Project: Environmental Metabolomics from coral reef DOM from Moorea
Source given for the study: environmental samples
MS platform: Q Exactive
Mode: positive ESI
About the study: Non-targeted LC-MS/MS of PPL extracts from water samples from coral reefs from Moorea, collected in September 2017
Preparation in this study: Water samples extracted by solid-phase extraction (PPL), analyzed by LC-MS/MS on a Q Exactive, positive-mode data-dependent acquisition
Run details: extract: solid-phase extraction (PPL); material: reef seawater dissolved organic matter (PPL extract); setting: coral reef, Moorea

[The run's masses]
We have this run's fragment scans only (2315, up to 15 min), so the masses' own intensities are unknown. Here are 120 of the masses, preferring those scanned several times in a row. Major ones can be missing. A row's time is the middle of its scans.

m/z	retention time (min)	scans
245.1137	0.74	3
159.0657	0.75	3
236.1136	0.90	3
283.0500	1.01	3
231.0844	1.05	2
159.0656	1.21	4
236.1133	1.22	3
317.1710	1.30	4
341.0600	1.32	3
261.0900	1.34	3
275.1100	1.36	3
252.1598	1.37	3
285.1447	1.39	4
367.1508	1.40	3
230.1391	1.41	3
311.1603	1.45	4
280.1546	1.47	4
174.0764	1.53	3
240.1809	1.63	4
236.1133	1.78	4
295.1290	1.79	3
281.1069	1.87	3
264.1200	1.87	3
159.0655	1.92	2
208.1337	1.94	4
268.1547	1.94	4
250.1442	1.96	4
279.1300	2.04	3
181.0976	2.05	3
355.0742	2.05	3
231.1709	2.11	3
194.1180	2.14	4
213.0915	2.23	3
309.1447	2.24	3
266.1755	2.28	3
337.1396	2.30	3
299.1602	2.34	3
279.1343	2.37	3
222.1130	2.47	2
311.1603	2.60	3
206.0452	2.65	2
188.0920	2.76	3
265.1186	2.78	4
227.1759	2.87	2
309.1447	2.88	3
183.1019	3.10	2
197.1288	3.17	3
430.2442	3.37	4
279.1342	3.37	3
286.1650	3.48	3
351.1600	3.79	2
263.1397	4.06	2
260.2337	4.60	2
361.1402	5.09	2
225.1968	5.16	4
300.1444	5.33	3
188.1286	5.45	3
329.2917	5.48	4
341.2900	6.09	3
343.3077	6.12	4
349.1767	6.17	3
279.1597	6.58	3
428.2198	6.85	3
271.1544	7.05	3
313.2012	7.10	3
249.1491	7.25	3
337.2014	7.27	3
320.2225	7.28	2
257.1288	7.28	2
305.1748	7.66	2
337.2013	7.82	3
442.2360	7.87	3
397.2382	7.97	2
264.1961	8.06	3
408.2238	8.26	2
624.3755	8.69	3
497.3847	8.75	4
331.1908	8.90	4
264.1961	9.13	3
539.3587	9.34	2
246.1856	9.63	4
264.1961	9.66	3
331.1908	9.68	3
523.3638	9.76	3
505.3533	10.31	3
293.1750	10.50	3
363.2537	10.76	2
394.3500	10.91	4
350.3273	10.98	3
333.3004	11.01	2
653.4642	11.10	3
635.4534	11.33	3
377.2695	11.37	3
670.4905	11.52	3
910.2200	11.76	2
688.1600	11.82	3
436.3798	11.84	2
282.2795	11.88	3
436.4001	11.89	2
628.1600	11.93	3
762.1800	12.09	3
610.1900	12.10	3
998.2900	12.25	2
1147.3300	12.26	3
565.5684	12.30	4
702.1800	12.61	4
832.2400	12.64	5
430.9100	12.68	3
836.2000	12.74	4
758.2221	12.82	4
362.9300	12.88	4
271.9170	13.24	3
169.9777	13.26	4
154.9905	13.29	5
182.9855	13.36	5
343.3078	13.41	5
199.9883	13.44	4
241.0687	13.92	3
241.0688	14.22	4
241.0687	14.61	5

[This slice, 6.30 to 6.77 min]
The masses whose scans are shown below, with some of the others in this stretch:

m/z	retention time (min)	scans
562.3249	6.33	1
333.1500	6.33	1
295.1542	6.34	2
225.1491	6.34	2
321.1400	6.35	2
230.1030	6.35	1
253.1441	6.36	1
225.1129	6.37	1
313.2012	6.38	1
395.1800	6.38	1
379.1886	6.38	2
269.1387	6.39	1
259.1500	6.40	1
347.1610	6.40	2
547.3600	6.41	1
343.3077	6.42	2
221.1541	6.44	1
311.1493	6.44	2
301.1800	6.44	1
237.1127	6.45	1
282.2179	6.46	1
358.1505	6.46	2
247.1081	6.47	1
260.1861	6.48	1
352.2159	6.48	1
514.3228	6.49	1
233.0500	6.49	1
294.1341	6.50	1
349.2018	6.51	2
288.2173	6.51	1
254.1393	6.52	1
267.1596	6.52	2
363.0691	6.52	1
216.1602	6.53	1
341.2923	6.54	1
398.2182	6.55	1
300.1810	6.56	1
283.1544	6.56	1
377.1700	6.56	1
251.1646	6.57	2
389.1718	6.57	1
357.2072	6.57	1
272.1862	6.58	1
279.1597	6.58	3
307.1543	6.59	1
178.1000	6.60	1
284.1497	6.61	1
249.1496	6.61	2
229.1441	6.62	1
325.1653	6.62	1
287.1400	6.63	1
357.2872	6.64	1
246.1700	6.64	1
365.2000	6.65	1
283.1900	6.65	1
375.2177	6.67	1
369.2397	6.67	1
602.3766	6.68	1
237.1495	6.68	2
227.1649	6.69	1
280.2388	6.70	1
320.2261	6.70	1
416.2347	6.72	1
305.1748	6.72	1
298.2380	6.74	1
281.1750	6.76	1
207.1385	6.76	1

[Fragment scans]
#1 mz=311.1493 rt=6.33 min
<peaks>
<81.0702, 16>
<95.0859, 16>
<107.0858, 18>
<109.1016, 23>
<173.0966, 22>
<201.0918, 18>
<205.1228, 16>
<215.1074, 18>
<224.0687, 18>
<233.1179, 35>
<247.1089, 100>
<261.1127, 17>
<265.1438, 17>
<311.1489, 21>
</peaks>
Best ion formula, uncertain: C16H23O6+.
Peaks: 81.0702 C6H9+; 95.0859 C7H11+; 107.0858 C8H11+; 109.1016 C8H13+; 173.0966 C12H13O+; 201.0918 C13H13O2+; 205.1228 C13H17O2+; 215.1074 C14H15O2+; 224.0687 C11H12O5+•; 233.1179 C14H17O3+; 261.1127 C15H17O4+; 265.1438 C15H21O4+; 311.1489 C16H23O6+ (precursor)

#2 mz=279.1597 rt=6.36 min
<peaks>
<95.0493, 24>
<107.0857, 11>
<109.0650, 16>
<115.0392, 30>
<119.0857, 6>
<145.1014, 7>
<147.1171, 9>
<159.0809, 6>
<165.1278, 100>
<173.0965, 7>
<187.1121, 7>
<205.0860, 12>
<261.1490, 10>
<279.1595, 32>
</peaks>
Ion formula C16H23O4+; adduct and structure open.
Peaks: 95.0493 C6H7O+; 107.0857 C8H11+; 109.0650 C7H9O+; 115.0392 C5H7O3+; 119.0857 C9H11+; 145.1014 C11H13+; 147.1171 C11H15+; 159.0809 C11H11O+; 165.1278 C11H17O+; 173.0965 C12H13O+; 187.1121 C13H15O+; 205.0860 C12H13O3+; 261.1490 C16H21O3+; 279.1595 C16H23O4+ (precursor)

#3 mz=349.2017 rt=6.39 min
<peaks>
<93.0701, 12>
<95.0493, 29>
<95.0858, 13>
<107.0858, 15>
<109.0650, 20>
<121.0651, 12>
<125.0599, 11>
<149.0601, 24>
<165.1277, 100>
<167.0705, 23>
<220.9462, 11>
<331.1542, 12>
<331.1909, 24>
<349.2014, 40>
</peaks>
Ion formula C20H29O5+; adduct and structure open.
Peaks: 93.0701 C7H9+; 95.0493 C6H7O+; 95.0858 C7H11+; 107.0858 C8H11+; 109.0650 C7H9O+; 121.0651 C8H9O+; 125.0599 C7H9O2+; 149.0601 C9H9O2+; 165.1277 C11H17O+; 167.0705 C9H11O3+; 331.1909 C20H27O4+; 349.2014 C20H29O5+ (precursor)

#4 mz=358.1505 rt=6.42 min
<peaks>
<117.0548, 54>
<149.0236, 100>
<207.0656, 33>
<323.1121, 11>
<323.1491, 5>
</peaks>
C16H24NO8+; most likely C16H20O8 as [M+NH4]+. No structure assigned. Class: Benzene and substituted derivatives.
Peaks: 117.0548 C5H9O3+; 149.0236 C8H5O3+; 207.0656 C11H11O4+

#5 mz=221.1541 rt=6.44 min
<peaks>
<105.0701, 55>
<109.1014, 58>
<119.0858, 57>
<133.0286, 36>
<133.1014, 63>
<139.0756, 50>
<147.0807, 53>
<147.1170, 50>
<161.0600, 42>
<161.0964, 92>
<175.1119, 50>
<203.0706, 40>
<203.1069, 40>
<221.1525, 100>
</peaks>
Mass differences fit C2H6O to 175.1119. Candidate ion formulas, none certain: C14H21O2+, score 0.86. Assuming C14H21O2+: fragment formulas: 175.1119 C12H15O+, 161.0964 C11H13O+, 147.1170 C11H15+, 147.0807 C10H11O+, 139.0756 C8H11O2+, 133.1014 C10H13+, 119.0858 C9H11+, 109.1014 C8H13+, 105.0701 C8H9+.

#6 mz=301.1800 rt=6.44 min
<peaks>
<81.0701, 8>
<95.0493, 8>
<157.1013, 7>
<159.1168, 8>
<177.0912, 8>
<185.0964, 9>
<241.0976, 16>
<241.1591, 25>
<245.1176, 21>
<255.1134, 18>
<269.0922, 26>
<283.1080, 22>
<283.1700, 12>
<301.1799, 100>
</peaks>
Best ion formula, uncertain: C19H25O3+.
Peaks: 81.0701 C6H9+; 95.0493 C6H7O+; 157.1013 C12H13+; 159.1168 C12H15+; 177.0912 C11H13O2+; 185.0964 C13H13O+; 241.1591 C17H21O+; 245.1176 C15H17O3+; 283.1700 C19H23O2+; 301.1799 C19H25O3+ (precursor)

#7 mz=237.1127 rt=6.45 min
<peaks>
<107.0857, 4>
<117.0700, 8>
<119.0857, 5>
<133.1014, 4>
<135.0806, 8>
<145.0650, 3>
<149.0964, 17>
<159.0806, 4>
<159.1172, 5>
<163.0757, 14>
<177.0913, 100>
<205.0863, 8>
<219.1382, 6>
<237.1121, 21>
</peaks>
Ion formula C13H17O4+; adduct and structure open.
Peaks: 117.0700 C9H9+; 119.0857 C9H11+; 135.0806 C9H11O+; 149.0964 C10H13O+; 159.1172 C12H15+; 163.0757 C10H11O2+; 177.0913 C11H13O2+; 205.0863 C12H13O3+; 237.1121 C13H17O4+ (precursor)

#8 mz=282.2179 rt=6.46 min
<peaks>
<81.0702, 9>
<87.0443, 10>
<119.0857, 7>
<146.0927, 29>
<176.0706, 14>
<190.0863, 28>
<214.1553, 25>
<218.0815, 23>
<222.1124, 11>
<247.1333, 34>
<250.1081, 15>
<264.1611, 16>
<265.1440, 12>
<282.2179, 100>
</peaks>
Mass differences fit C5H8 to 214.1553. Fragments with one fitting formula: 146.0927 C5H12N3O2+, 119.0857 C9H11+, 87.0443 C4H7O2+, 81.0702 C6H9+.

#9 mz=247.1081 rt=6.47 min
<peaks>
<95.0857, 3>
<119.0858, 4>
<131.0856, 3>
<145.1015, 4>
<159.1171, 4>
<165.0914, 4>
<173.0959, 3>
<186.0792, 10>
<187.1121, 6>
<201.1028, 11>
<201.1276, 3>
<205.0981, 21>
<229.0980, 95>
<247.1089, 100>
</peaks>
C13H15N2O3+; most likely C13H14N2O3 as [M+H]+. No structure assigned.
Peaks: 159.1171 C12H15+; 186.0792 C11H10N2O+•; 201.1028 C12H13N2O+; 205.0981 C11H13N2O2+; 229.0980 C13H13N2O2+; 247.1089 C13H15N2O3+ (precursor)

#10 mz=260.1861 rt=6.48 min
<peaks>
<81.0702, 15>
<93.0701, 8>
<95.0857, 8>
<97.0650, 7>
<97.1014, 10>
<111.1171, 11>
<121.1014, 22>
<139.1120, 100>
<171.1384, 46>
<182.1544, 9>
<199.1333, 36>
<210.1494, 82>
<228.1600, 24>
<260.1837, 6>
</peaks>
Ion formula C13H26NO4+; adduct and structure open.
Peaks: 81.0702 C6H9+; 93.0701 C7H9+; 95.0857 C7H11+; 97.0650 C6H9O+; 97.1014 C7H13+; 111.1171 C8H15+; 121.1014 C9H13+; 139.1120 C9H15O+; 171.1384 C10H19O2+; 182.1544 C11H20NO+; 199.1333 C11H19O3+; 210.1494 C12H20NO2+; 228.1600 C12H22NO3+; 260.1837 C13H26NO4+ (precursor)

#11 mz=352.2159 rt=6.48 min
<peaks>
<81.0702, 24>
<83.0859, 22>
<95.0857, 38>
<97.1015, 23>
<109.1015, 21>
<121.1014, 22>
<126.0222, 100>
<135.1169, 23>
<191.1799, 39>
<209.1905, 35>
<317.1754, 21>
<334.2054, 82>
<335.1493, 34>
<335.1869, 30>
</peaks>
C16H34NO5S+; most likely C16H33NO5S as [M+H]+. No structure assigned. Class: Fatty Acyls.
Peaks: 81.0702 C6H9+; 83.0859 C6H11+; 95.0857 C7H11+; 97.1015 C7H13+; 109.1015 C8H13+; 121.1014 C9H13+; 126.0222 C2H8NO3S+; 135.1169 C10H15+; 191.1799 C14H23+; 209.1905 C14H25O+; 334.2054 C16H32NO4S+

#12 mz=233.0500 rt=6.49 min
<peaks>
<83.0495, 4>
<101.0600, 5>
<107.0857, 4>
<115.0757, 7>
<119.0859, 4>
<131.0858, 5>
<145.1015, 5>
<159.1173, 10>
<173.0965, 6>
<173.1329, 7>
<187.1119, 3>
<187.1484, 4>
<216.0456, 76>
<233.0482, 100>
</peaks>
C12H10ClN2O+; most likely C12H9ClN2O as [M+H]+. No structure assigned.
Peaks: 83.0495 C5H7O+; 216.0456 C12H9ClN2+•; 233.0482 C12H10ClN2O+ (precursor)

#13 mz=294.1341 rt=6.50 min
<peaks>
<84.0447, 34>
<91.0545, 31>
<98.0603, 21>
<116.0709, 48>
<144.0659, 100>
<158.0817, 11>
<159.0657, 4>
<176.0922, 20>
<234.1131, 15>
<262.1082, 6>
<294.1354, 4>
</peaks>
[M+H]+ of C15H19NO5; best candidate, uncertain: dimethyl 2-[(2-phenylacetyl)amino]pentanedioate, COC(=O)CCC(NC(=O)Cc1ccccc1)C(=O)OC. Class: Carboxylic acids and derivatives.
Peaks: 84.0447 C4H6NO+; 91.0545 C7H7+; 98.0603 C5H8NO+; 116.0709 C5H10NO2+; 144.0659 C6H10NO3+; 158.0817 C7H12NO3+; 176.0922 C7H14NO4+; 234.1131 C13H16NO3+; 262.1082 C14H16NO4+; 294.1354 C15H20NO5+ (precursor)
Candidates for C15H19NO5 [M+H]+, with the chance of each: dimethyl 2-[(2-phenylacetyl)amino]pentanedioate, COC(=O)CCC(NC(=O)Cc1ccccc1)C(=O)OC 0.57; 2-(3-phenylpropanoylamino)hexanedioic acid, O=C(O)CCCC(NC(=O)CCc1ccccc1)C(=O)O 0.09; not listed 0.34

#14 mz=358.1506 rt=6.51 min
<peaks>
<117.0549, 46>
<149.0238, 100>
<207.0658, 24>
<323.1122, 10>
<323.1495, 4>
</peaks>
C16H24NO8+; most likely C16H20O8 as [M+NH4]+. No structure assigned. Class: Benzene and substituted derivatives.
Peaks: 117.0549 C5H9O3+; 149.0238 C8H5O3+; 207.0658 C11H11O4+; 323.1122 C16H19O7+

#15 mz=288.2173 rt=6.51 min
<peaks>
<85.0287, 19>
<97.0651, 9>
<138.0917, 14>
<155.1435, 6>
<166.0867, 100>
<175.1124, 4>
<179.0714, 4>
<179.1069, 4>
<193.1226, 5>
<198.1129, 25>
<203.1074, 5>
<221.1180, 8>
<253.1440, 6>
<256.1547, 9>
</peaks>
Ion formula C15H30NO4+; adduct and structure open. A better scan would help confirm this. Much of the strong signal is not assigned to this ion.

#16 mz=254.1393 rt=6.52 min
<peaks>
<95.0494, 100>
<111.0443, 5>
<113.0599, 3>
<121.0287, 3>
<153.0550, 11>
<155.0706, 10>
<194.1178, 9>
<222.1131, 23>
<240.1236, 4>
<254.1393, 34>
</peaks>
Ion formula C13H20NO4+; adduct and structure open.
Peaks: 95.0494 C6H7O+; 111.0443 C6H7O2+; 153.0550 C8H9O3+; 155.0706 C8H11O3+; 194.1178 C11H16NO2+; 222.1131 C12H16NO3+; 254.1393 C13H20NO4+ (precursor)

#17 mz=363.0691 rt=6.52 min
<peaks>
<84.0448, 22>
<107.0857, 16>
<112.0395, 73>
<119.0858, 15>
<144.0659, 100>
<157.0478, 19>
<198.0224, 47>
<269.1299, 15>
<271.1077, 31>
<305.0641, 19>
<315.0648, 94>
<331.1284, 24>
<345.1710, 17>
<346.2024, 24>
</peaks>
C13H19N2O6S2+; most likely C13H18N2O6S2 as [M+H]+. No structure assigned. A better scan would help confirm this.
Peaks: 84.0448 C4H6NO+; 107.0857 C8H11+; 112.0395 C5H6NO2+; 119.0858 C9H11+; 144.0659 C6H10NO3+; 198.0224 C8H8NO3S+; 315.0648 C12H15N2O6S+

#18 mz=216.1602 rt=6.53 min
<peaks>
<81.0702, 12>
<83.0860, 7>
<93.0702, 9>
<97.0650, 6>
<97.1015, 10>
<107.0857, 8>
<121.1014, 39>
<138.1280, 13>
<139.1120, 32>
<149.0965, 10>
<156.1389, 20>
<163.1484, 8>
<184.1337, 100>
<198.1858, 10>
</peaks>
C11H22NO3+; most likely C11H21NO3 as [M+H]+. No structure assigned. Class: Fatty Acyls.
Peaks: 81.0702 C6H9+; 83.0860 C6H11+; 93.0702 C7H9+; 97.0650 C6H9O+; 97.1015 C7H13+; 107.0857 C8H11+; 121.1014 C9H13+; 138.1280 C9H16N+; 139.1120 C9H15O+; 149.0965 C10H13O+; 156.1389 C9H18NO+; 184.1337 C10H18NO2+

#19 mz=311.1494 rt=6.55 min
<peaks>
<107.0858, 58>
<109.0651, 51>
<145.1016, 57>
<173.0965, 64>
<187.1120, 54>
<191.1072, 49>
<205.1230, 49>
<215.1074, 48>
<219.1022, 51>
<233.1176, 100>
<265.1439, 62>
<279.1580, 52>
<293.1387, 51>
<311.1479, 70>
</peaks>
C16H23O6+; most likely C16H22O6 as [M+H]+. No structure assigned.
Peaks: 107.0858 C8H11+; 109.0651 C7H9O+; 145.1016 C11H13+; 173.0965 C12H13O+; 187.1120 C13H15O+; 191.1072 C12H15O2+; 205.1230 C13H17O2+; 215.1074 C14H15O2+; 219.1022 C13H15O3+; 233.1176 C14H17O3+; 265.1439 C15H21O4+; 293.1387 C16H21O5+; 311.1479 C16H23O6+ (precursor)

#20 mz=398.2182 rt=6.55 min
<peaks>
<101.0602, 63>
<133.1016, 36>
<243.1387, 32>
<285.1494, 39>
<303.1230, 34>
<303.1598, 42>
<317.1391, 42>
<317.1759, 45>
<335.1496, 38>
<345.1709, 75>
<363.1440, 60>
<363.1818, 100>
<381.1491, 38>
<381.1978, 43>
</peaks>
C20H32NO7+; most likely C20H28O7 as [M+NH4]+. No structure assigned.
Peaks: 101.0602 C5H9O2+; 133.1016 C10H13+; 285.1494 C18H21O3+; 303.1230 C17H19O5+; 303.1598 C18H23O4+; 317.1391 C18H21O5+; 317.1759 C19H25O4+; 335.1496 C18H23O6+; 345.1709 C20H25O5+; 363.1818 C20H27O6+

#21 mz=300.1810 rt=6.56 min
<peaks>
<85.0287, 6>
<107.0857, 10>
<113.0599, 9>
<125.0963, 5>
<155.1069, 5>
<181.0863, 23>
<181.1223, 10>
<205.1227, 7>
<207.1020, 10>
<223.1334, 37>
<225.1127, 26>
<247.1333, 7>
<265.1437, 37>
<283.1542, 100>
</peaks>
C15H26NO5+; most likely C15H22O5 as [M+NH4]+. No structure assigned.
Peaks: 85.0287 C4H5O2+; 107.0857 C8H11+; 113.0599 C6H9O2+; 125.0963 C8H13O+; 155.1069 C9H15O2+; 181.0863 C10H13O3+; 181.1223 C11H17O2+; 205.1227 C13H17O2+; 207.1020 C12H15O3+; 223.1334 C13H19O3+; 225.1127 C12H17O4+; 247.1333 C15H19O3+; 265.1437 C15H21O4+; 283.1542 C15H23O5+

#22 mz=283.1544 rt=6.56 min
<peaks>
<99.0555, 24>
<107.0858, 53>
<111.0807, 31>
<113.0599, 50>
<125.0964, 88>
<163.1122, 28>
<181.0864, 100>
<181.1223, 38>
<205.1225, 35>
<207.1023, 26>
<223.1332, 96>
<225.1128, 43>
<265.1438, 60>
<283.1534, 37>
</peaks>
Elutes with scan 21, and the two masses fit one molecule, C15H22O5, as [M+NH4]+ there and [M+H]+ here. The ion is then C15H23O5+.
Peaks: 107.0858 C8H11+; 111.0807 C7H11O+; 113.0599 C6H9O2+; 125.0964 C8H13O+; 163.1122 C11H15O+; 181.0864 C10H13O3+; 181.1223 C11H17O2+; 205.1225 C13H17O2+; 207.1023 C12H15O3+; 223.1332 C13H19O3+; 225.1128 C12H17O4+; 265.1438 C15H21O4+; 283.1534 C15H23O5+ (precursor)

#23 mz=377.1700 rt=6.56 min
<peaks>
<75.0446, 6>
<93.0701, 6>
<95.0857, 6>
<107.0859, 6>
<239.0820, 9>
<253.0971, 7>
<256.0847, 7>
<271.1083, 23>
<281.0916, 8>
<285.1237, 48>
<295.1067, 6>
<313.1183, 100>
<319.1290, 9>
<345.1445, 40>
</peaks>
Mass differences fit CH4O to 345.1445. Fragments with one fitting formula: 107.0859 C8H11+, 95.0857 C7H11+, 93.0701 C7H9+, 75.0446 C3H7O2+.

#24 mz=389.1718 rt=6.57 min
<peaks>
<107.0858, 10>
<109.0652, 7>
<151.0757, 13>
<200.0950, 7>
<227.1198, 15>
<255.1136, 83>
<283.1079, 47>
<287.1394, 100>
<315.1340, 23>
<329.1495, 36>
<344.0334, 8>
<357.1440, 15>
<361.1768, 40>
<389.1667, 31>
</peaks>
C20H25N2O6+; most likely C20H24N2O6 as [M+H]+. No structure assigned.
Peaks: 107.0858 C8H11+; 109.0652 C7H9O+; 151.0757 C9H11O2+; 255.1136 C15H15N2O2+; 283.1079 C16H15N2O3+; 287.1394 C16H19N2O3+; 315.1340 C17H19N2O4+; 329.1495 C18H21N2O4+; 361.1768 C19H25N2O5+

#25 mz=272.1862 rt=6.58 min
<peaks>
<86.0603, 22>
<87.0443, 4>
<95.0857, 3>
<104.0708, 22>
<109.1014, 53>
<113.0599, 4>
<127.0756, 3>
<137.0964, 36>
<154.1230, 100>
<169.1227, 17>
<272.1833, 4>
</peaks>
Ion formula C14H26NO4+; adduct and structure open.
Peaks: 87.0443 C4H7O2+; 109.1014 C8H13+; 137.0964 C9H13O+; 154.1230 C9H16NO+; 169.1227 C10H17O2+; 272.1833 C14H26NO4+ (precursor)

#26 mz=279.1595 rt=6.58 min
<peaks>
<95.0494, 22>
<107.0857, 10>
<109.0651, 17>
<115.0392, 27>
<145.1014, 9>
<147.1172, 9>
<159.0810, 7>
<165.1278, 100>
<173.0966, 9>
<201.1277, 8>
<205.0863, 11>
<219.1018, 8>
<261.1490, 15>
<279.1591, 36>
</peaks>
Ion formula C16H23O4+; adduct and structure open.
Peaks: 95.0494 C6H7O+; 107.0857 C8H11+; 109.0651 C7H9O+; 115.0392 C5H7O3+; 145.1014 C11H13+; 147.1172 C11H15+; 159.0810 C11H11O+; 165.1278 C11H17O+; 173.0966 C12H13O+; 201.1277 C14H17O+; 205.0863 C12H13O3+; 219.1018 C13H15O3+; 261.1490 C16H21O3+; 279.1591 C16H23O4+ (precursor)

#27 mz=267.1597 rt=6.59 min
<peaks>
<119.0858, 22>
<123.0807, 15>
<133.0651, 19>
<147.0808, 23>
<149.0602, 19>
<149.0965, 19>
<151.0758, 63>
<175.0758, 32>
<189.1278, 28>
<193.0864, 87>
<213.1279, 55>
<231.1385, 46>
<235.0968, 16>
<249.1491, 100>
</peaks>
Ion formula C15H23O4+; adduct and structure open.
Peaks: 119.0858 C9H11+; 123.0807 C8H11O+; 133.0651 C9H9O+; 147.0808 C10H11O+; 149.0602 C9H9O2+; 149.0965 C10H13O+; 151.0758 C9H11O2+; 189.1278 C13H17O+; 193.0864 C11H13O3+; 213.1279 C15H17O+; 231.1385 C15H19O2+; 249.1491 C15H21O3+

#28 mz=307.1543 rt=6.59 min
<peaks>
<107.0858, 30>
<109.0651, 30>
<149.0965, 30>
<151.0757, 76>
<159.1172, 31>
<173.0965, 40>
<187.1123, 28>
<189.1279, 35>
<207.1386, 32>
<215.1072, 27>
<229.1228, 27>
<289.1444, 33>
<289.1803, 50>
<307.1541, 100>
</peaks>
C17H23O5+; most likely C17H22O5 as [M+H]+. No structure assigned. A better scan would help confirm this.
Peaks: 107.0858 C8H11+; 109.0651 C7H9O+; 149.0965 C10H13O+; 151.0757 C9H11O2+; 159.1172 C12H15+; 173.0965 C12H13O+; 187.1123 C13H15O+; 189.1279 C13H17O+; 207.1386 C13H19O2+; 215.1072 C14H15O2+; 229.1228 C15H17O2+; 289.1444 C17H21O4+; 307.1541 C17H23O5+ (precursor)
Candidates for C17H22O5 [M+H]+, with the chance of each: Tenulin, CC1CC2OC(=O)C3(C)C2C(OC3(C)O)C2(C)C(=O)C=CC12 0.21; Manginoid D, CC1=C2CCC(C)(O)C2CC2(C1)C(=O)C1CC(O)(CO1)C2=O 0.09; CC1CCC2C(=C3CC3)C(=O)OC3OC4(C)CCC1C32OO4 0.08; not listed 0.62

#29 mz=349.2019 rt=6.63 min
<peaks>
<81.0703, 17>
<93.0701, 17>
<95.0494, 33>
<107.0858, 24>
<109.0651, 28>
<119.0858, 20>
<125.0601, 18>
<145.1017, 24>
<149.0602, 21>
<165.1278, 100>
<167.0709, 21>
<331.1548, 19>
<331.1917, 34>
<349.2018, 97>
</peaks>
Ion formula C20H29O5+; adduct and structure open.
Peaks: 81.0703 C6H9+; 93.0701 C7H9+; 95.0494 C6H7O+; 107.0858 C8H11+; 109.0651 C7H9O+; 119.0858 C9H11+; 125.0601 C7H9O2+; 145.1017 C11H13+; 149.0602 C9H9O2+; 165.1278 C11H17O+; 167.0709 C9H11O3+; 331.1917 C20H27O4+; 349.2018 C20H29O5+ (precursor)

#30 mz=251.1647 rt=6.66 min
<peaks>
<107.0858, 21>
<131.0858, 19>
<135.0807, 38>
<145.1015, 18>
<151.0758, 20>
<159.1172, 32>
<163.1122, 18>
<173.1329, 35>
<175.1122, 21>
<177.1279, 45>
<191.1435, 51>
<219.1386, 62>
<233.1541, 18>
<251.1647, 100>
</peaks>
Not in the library, but it fragments like a known compound (CC(C(=O)O)=C1CCC2(C)CCC(=O)C(C)C2C1=O) offset by -13.9793 = +H2 -O. (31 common, 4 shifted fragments) Ion C15H23O3+, neutral C15H22O3. Most simply a carbonyl reduced to CH2, position undetermined. The scaffold is a hypothesis.
Peaks: 107.0858 C8H11+; 131.0858 C10H11+; 135.0807 C9H11O+; 145.1015 C11H13+; 151.0758 C9H11O2+; 159.1172 C12H15+; 163.1122 C11H15O+; 173.1329 C13H17+; 175.1122 C12H15O+; 177.1279 C12H17O+; 191.1435 C13H19O+; 219.1386 C14H19O2+; 233.1541 C15H21O2+; 251.1647 C15H23O3+ (precursor)

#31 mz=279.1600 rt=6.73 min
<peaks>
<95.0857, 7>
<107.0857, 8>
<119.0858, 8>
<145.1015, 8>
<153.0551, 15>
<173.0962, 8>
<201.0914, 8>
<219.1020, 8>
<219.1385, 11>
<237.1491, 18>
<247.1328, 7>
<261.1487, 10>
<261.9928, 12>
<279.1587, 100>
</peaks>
Ion formula C16H23O4+; adduct and structure open.
Peaks: 95.0857 C7H11+; 107.0857 C8H11+; 119.0858 C9H11+; 145.1015 C11H13+; 153.0551 C8H9O3+; 173.0962 C12H13O+; 201.0914 C13H13O2+; 219.1020 C13H15O3+; 219.1385 C14H19O2+; 237.1491 C14H21O3+; 247.1328 C15H19O3+; 261.1487 C16H21O3+; 279.1587 C16H23O4+ (precursor)

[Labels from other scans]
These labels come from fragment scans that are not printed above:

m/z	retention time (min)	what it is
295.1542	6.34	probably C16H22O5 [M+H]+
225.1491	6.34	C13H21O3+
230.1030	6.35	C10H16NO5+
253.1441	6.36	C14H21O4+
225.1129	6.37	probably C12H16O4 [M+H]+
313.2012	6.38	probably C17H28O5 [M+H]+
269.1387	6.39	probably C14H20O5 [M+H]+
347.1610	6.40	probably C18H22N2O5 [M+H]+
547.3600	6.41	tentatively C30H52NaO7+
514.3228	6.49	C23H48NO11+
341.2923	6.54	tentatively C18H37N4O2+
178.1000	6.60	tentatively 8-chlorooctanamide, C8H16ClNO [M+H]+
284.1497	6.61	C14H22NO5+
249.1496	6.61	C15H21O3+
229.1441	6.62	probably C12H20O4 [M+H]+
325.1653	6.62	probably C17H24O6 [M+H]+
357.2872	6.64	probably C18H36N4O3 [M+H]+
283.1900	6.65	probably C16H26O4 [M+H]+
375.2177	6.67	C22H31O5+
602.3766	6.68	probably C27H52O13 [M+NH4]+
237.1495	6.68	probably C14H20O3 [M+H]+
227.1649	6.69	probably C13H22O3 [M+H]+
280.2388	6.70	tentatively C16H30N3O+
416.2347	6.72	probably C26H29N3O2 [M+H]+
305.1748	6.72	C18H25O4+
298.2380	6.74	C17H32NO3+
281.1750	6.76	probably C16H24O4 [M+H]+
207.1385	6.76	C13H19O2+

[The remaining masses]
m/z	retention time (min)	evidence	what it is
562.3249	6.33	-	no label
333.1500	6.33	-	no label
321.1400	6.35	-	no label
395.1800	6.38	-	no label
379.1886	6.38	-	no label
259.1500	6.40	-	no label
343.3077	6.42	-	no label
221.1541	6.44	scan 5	no label
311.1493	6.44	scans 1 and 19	probably C16H22O6 [M+H]+
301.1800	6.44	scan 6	tentatively C19H25O3+
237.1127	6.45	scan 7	C13H17O4+
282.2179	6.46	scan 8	no label
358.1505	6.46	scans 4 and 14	probably C16H20O8 [M+NH4]+
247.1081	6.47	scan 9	probably C13H14N2O3 [M+H]+
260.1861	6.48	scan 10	C13H26NO4+
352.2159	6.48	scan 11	probably C16H33NO5S [M+H]+
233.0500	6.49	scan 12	probably C12H9ClN2O [M+H]+
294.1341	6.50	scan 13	tentatively dimethyl 2-[(2-phenylacetyl)amino]pentanedioate, C15H19NO5 [M+H]+
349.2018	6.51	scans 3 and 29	C20H29O5+
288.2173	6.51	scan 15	probably C15H30NO4+ (the spectrum may be mixed)
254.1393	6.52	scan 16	C13H20NO4+
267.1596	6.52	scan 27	C15H23O4+
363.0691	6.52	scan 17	probably C13H18N2O6S2 [M+H]+
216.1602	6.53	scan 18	probably C11H21NO3 [M+H]+
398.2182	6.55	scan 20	probably C20H28O7 [M+NH4]+
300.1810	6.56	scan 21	probably C15H22O5 [M+NH4]+
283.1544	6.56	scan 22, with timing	probably [M+H]+ of the molecule that gives 300.1810 (C15H22O5)
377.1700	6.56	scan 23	no label
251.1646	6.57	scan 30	C15H23O3+
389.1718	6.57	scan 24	probably C20H24N2O6 [M+H]+
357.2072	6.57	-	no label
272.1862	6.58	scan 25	C14H26NO4+
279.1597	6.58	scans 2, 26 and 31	C16H23O4+
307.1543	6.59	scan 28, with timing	probably [M+H-H2O]+ of the molecule that gives 325.1653 (C17H24O6)
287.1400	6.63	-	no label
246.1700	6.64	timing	probably [M+NH4]+ of the molecule that gives 229.1441 (C12H20O4)
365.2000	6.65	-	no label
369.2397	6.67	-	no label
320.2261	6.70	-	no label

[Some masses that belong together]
- At 6.56 min, 2 masses probably come from one molecule, C15H22O5: 300.1810 [M+NH4]+ and 283.1544 [M+H]+.
- At 6.62 min, 2 masses probably come from one molecule, C12H20O4: 229.1441 [M+H]+ and 246.1700 [M+NH4]+.
- At 6.62 min, 2 masses probably come from one molecule, C17H24O6: 325.1653 [M+H]+ and 307.1543 [M+H-H2O]+.